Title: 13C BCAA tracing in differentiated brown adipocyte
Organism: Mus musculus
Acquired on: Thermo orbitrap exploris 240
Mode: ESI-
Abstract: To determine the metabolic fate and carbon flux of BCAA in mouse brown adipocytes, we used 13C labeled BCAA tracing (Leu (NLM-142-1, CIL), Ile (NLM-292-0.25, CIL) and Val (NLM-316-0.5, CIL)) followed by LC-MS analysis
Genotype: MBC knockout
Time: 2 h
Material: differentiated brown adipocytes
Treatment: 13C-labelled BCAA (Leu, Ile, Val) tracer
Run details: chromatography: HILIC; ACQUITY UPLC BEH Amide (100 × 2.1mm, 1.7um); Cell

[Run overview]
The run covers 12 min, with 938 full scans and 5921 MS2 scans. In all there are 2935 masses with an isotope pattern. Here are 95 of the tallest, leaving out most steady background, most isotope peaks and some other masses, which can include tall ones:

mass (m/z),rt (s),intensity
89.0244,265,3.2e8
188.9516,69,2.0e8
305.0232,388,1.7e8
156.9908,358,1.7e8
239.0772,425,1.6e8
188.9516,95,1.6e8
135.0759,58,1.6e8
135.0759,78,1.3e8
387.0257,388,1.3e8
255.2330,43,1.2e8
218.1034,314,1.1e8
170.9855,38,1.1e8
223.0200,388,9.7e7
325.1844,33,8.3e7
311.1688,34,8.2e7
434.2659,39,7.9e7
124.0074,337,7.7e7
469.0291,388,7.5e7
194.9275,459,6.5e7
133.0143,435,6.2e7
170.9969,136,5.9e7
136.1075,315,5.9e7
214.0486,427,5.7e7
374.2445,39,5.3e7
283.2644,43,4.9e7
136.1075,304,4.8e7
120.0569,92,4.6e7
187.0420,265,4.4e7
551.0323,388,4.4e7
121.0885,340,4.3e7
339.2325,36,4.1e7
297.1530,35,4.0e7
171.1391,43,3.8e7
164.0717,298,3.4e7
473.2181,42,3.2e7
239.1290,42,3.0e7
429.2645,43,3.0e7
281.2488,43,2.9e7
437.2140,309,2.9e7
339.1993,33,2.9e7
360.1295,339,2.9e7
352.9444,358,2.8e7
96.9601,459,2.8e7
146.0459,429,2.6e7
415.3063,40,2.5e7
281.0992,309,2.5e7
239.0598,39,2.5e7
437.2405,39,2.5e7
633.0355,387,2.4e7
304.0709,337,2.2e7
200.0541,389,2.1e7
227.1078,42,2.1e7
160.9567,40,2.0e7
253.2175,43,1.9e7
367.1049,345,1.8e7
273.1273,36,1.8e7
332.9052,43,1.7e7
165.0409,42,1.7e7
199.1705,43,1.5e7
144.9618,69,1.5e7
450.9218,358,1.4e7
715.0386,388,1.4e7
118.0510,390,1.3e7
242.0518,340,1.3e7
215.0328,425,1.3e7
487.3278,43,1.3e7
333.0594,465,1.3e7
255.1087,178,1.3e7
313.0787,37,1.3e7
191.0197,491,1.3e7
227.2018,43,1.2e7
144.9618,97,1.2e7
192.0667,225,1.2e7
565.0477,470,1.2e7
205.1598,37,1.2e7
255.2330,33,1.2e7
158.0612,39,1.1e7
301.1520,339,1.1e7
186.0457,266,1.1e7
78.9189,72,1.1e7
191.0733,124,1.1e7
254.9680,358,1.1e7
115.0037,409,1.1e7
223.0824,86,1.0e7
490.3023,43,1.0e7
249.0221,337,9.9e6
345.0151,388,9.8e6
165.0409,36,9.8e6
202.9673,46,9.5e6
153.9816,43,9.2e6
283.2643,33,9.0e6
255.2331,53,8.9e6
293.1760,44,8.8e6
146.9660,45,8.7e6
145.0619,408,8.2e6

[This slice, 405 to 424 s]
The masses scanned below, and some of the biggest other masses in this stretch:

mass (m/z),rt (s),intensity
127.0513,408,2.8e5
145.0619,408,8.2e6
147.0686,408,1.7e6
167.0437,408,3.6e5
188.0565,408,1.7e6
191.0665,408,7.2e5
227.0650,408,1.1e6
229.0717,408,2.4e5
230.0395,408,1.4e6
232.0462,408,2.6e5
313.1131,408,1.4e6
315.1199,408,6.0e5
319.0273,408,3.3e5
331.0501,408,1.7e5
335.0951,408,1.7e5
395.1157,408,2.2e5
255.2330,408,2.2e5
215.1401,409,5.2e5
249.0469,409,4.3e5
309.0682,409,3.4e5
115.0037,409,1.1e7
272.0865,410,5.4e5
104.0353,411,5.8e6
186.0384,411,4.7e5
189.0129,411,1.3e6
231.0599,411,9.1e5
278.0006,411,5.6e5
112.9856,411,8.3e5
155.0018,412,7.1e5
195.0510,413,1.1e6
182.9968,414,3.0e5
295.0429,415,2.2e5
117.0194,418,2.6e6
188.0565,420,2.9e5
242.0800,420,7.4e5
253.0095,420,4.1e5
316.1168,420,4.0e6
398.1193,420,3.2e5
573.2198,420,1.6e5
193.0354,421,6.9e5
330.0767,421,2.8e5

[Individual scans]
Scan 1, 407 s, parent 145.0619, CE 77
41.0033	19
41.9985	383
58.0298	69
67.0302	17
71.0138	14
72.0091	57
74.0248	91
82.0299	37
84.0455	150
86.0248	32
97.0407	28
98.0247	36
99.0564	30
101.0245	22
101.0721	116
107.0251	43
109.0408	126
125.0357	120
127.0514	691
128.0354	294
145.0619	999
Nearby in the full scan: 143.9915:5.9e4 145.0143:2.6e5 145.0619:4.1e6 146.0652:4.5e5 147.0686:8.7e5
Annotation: [M-H]- of Glutamine (C5H10N2O3); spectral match. N=C(O)CCC(N)C(=O)O The spectrum does not separate it from Ala-gly (CC(N)C(=O)NCC(=O)O). (Carboxylic acids and derivatives).
Peak formulas, by exact mass: 58.0298: C2H4NO- (loss of C3H5NO2) | 72.0091: C2H2NO2- (loss of C3H7NO) | 74.0248: C2H4NO2- (loss of C3H5NO) | 84.0455: C4H6NO- (loss of CH3NO2) | 98.0247: C4H4NO2- (loss of CH5NO) | 101.0721: C4H9N2O- (loss of CO2) | 109.0408: C5H5N2O- (loss of 2 H2O) | 127.0514: C5H7N2O2- (loss of H2O) | 128.0354: C5H6NO3- (loss of NH3) | 145.0619: C5H9N2O3- (precursor)

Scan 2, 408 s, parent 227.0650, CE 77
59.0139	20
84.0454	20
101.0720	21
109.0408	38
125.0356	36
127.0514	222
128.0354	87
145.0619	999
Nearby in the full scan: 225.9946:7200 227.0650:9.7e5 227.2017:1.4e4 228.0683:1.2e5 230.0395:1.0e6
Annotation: Elutes with scan 1, and together they fit one molecule, C5H10N2O3, as [M-H]- there and [M-H+CH3COONa]- here. From this scan alone: By mass alone: 145.0619 C5H9N2O3-, 128.0354 C5H6NO3-, 127.0514 C5H7N2O2-. No confident formula. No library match.

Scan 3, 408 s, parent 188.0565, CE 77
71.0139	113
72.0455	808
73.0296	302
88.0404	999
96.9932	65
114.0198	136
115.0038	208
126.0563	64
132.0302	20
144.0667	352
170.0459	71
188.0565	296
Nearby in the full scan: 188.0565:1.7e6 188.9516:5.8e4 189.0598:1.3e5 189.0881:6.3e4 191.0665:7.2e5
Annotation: Composition C7H10NO5-; not identified further. Class: Carboxylic acids and derivatives.
Peak formulas, by exact mass: 71.0139: C3H3O2- (loss of C4H7NO3) | 72.0455: C3H6NO- (loss of C4H4O4) | 73.0296: C3H5O2- (loss of C4H5NO3) | 88.0404: C3H6NO2- (loss of C4H4O3) | 96.9932: C4HO3- (loss of C3H9NO2) | 114.0198: C4H4NO3- (loss of C3H6O2) | 115.0038: C4H3O4- (loss of C3H7NO) | 126.0563: C6H8NO2- (loss of CH2O3) | 144.0667: C6H10NO3- (loss of CO2) | 170.0459: C7H8NO4- (loss of H2O) | 188.0565: C7H10NO5- (precursor)

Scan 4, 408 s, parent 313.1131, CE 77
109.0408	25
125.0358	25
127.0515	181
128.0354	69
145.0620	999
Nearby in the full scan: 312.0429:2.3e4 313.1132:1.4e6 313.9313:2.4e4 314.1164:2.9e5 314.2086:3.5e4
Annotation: Elutes with scan 1, and together they fit one molecule, C5H10N2O3, as [M-H]- there and [2M+Na-2H]- here. Without that clue: Tentative composition C12H17N4O6-.
Peak formulas, by exact mass: 127.0515: C5H7N2O2- (loss of C7H10N2O4) | 128.0354: C5H6NO3- (loss of C7H11N3O3) | 145.0620: C5H9N2O3- (loss of C7H8N2O3)

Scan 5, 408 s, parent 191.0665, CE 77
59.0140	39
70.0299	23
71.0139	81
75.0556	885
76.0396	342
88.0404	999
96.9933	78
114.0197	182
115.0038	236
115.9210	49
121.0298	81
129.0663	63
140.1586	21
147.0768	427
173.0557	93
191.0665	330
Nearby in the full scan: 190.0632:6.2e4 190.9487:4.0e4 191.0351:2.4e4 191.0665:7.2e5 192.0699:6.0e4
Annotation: Losses from the precursor: CO2 to 147.0768. By mass alone: 115.0038 C4H3O4-, 114.0197 C4H4NO3-, 88.0404 C3H6NO2-, 71.0139 C3H3O2-. No confident formula. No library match.

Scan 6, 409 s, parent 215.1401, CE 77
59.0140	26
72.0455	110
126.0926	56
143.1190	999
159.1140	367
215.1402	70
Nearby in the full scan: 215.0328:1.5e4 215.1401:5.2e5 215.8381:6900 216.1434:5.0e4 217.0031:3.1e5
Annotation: C10H19N2O3-; most likely C10H20N2O3 as [M-H]-. No structure assigned. Class: Carboxylic acids and derivatives.
Peak formulas, by exact mass: 72.0455: C3H6NO- (loss of C7H13NO2) | 126.0926: C7H12NO- (loss of C3H7NO2) | 143.1190: C7H15N2O- (loss of C3H4O2) | 159.1140: C7H15N2O2- (loss of C3H4O) | 215.1402: C10H19N2O3- (precursor)

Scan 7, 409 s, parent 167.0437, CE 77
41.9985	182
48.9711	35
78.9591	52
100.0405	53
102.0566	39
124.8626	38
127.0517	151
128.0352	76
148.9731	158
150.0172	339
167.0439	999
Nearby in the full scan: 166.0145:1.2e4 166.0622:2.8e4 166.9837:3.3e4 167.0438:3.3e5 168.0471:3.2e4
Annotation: Comes out with scan 1, and together they fit one molecule, C5H10N2O3, as [M-H]- there and [M+Na-2H]- here. That would make the ion C5H8N2NaO3-.
Peak formulas, by exact mass: 41.9985: CNO- (loss of C4H8NNaO2) | 100.0405: C4H6NO2- (loss of CH2NNaO) | 102.0566: C4H8NO2- (loss of CNNaO) | 127.0517: C5H7N2O2- (loss of HNaO) | 128.0352: C5H6NO3- (loss of H2NNa) | 150.0172: C5H5NNaO3- (loss of NH3) | 167.0439: C5H8N2NaO3- (precursor)

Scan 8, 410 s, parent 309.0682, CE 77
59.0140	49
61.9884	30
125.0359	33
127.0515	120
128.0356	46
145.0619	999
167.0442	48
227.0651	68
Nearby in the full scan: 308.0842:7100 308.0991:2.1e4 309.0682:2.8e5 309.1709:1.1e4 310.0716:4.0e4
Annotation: By mass alone: 127.0515 C5H7N2O2-. Candidate ion formulas, none certain: C17H10FN2O3- 0.48; C10H18N2O5PS- 0.19. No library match.

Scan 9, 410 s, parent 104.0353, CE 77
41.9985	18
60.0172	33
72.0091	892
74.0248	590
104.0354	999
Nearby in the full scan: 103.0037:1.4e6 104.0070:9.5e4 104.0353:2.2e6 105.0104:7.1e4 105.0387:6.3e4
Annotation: Composition C3H6NO3-; not identified further. Class: Carboxylic acids and derivatives.
Peak formulas, by exact mass: 72.0091: C2H2NO2- (loss of CH4O) | 74.0248: C2H4NO2- (loss of CH2O) | 104.0354: C3H6NO3- (precursor)

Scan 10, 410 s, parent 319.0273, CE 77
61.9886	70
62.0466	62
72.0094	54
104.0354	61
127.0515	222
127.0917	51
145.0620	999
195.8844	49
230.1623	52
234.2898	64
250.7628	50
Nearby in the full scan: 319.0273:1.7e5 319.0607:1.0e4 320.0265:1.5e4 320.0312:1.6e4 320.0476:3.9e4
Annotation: By mass alone: 104.0354 C3H6NO3-, 72.0094 C2H2NO2-. Candidate ion formulas, none certain: C9H12N4O5PS- 0.34; C7H15N2O8S2- 0.09. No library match.

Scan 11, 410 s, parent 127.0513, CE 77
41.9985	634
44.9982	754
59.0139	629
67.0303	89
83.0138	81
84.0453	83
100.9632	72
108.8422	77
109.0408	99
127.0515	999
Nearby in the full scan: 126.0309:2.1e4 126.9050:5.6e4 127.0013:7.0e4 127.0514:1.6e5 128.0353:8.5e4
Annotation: Elutes with scan 1, whose fragments include this mass, so it may be a piece formed before the scan. From this scan alone: Composition C5H7N2O2-; not identified further.
Peak formulas, by exact mass: 41.9985: CNO- (loss of C4H7NO) | 44.9982: CHO2- (loss of C4H6N2) | 59.0139: C2H3O2- (loss of C3H4N2) | 67.0303: C3H3N2- (loss of C2H4O2) | 83.0138: C4H3O2- (loss of CH4N2) | 84.0453: C4H6NO- (loss of HNCO) | 109.0408: C5H5N2O- (loss of H2O) | 127.0515: C5H7N2O2- (precursor)

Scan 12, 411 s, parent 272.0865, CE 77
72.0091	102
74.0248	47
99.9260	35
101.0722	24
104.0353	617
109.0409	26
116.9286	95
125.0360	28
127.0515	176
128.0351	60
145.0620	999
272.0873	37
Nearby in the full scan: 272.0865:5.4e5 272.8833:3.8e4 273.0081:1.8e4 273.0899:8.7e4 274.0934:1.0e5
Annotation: By mass alone: 145.0620 C5H9N2O3-, 128.0351 C5H6NO3-, 127.0515 C5H7N2O2-, 104.0353 C3H6NO3-, 72.0091 C2H2NO2-. No confident formula. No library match.

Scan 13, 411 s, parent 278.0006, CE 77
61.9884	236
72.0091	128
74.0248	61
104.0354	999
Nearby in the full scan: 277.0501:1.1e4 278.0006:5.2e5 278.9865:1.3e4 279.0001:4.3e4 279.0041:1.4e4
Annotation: Candidate ion formulas, none certain: C7H9N3O5PS- 0.64. If C7H9N3O5PS-: assigned product ions: 74.0248 C2H4NO2-, 72.0091 C2H2NO2-. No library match.

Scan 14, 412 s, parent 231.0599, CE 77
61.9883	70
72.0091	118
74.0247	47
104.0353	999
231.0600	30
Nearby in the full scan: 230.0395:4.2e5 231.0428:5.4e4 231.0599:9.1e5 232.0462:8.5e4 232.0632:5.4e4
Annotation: By mass alone: 104.0353 C3H6NO3-, 72.0091 C2H2NO2-. No confident formula. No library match.

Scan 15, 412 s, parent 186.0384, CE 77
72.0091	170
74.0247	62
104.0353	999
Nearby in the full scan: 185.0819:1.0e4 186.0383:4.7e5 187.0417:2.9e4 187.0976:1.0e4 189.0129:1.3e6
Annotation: Likely threonine, CC(O)C(N)C(=O)O (C4H9NO3, [M-H+HCOONa]-). This ion alone may not settle the call.
Peak formulas, by exact mass: 72.0091: C2H2NO2- (loss of C3H7NaO3) | 74.0247: C2H4NO2- glycinate | 104.0353: C3H6NO3- (loss of C2H3NaO2)

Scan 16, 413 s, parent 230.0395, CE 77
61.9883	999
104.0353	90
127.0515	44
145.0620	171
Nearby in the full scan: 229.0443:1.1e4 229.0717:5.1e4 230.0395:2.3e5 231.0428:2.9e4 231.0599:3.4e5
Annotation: By mass alone: 104.0353 C3H6NO3-. No confident formula. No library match.

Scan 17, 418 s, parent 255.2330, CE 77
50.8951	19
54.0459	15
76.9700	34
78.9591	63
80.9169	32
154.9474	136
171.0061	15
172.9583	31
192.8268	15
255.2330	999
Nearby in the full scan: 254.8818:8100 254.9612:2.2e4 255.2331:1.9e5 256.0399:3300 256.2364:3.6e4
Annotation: Composition C16H31O2-; not identified further.

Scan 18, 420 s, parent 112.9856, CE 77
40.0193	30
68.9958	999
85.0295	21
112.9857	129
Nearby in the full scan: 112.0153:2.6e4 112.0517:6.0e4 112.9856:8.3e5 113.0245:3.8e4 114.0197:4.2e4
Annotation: Likely Trifluoroacetic acid, O=C(O)C(F)(F)F (C2HF3O2, [M-H]-). Class: Carboxylic acids and derivatives.
Chance of each structure for C2HF3O2 [M-H]-: Trifluoroacetic acid, O=C(O)C(F)(F)F, p=82% | other, p=18%
Peak formulas, by exact mass: 68.9958: CF3- (loss of CO2) | 112.9857: C2F3O2- (precursor)

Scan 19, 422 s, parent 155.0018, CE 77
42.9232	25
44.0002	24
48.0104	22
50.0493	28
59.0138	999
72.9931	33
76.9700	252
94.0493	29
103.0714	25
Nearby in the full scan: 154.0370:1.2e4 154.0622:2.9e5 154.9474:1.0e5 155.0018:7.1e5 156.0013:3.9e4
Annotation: Reads as inorganic or metal-containing ion. This scan alone may not settle the call.

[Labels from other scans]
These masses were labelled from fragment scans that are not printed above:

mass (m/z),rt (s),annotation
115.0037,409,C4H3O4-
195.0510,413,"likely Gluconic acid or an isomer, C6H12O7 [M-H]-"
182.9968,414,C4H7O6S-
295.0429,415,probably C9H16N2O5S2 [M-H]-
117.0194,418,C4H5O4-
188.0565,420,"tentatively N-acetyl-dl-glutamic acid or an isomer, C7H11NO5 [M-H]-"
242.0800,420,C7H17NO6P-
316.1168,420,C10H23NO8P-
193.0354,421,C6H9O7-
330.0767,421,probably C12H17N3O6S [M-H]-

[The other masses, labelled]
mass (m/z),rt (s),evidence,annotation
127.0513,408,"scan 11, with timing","C5H7N2O2-, probably an in-source fragment of the molecule that gives 145.0619 (putatively Glutamine or an isomer)"
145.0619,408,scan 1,"putatively Glutamine or an isomer, C5H10N2O3 [M-H]-"
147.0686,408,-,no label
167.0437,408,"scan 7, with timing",probably [M+Na-2H]- of the molecule that gives 145.0619 (putatively Glutamine or an isomer)
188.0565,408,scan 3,C7H10NO5-
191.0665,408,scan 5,no label
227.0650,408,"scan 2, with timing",probably [M-H+CH3COONa]- of the molecule that gives 145.0619 (putatively Glutamine or an isomer)
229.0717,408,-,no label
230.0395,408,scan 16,no label
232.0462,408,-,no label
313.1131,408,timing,probably [2M+Na-2H]- of the molecule that gives 145.0619 (putatively Glutamine or an isomer)
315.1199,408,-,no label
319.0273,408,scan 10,no label
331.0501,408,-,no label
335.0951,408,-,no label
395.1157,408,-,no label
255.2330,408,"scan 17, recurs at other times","probably C16H31O2- (perhaps background, or a peak's tail)"
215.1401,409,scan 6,probably C10H20N2O3 [M-H]-
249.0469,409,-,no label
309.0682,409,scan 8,no label
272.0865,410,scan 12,no label
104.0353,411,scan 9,C3H6NO3-
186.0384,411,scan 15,"likely threonine, C4H9NO3 [M-H+HCOONa]-"
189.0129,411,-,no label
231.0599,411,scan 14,no label
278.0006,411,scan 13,no label
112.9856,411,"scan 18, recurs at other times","likely Trifluoroacetic acid, C2HF3O2 [M-H]-, usually a lab contaminant (perhaps background, or a peak's tail)"
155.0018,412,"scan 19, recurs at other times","probably an inorganic or metal-containing ion (perhaps background, or a peak's tail)"
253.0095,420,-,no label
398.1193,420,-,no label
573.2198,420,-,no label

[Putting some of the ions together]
- At 408 s, 5 masses probably come from one molecule, putatively Glutamine or an isomer (C5H10N2O3): 145.0619 [M-H]-, 167.0437 [M+Na-2H]-, 227.0650 [M-H+CH3COONa]-, 313.1131 [2M+Na-2H]- and 127.0513 fragment.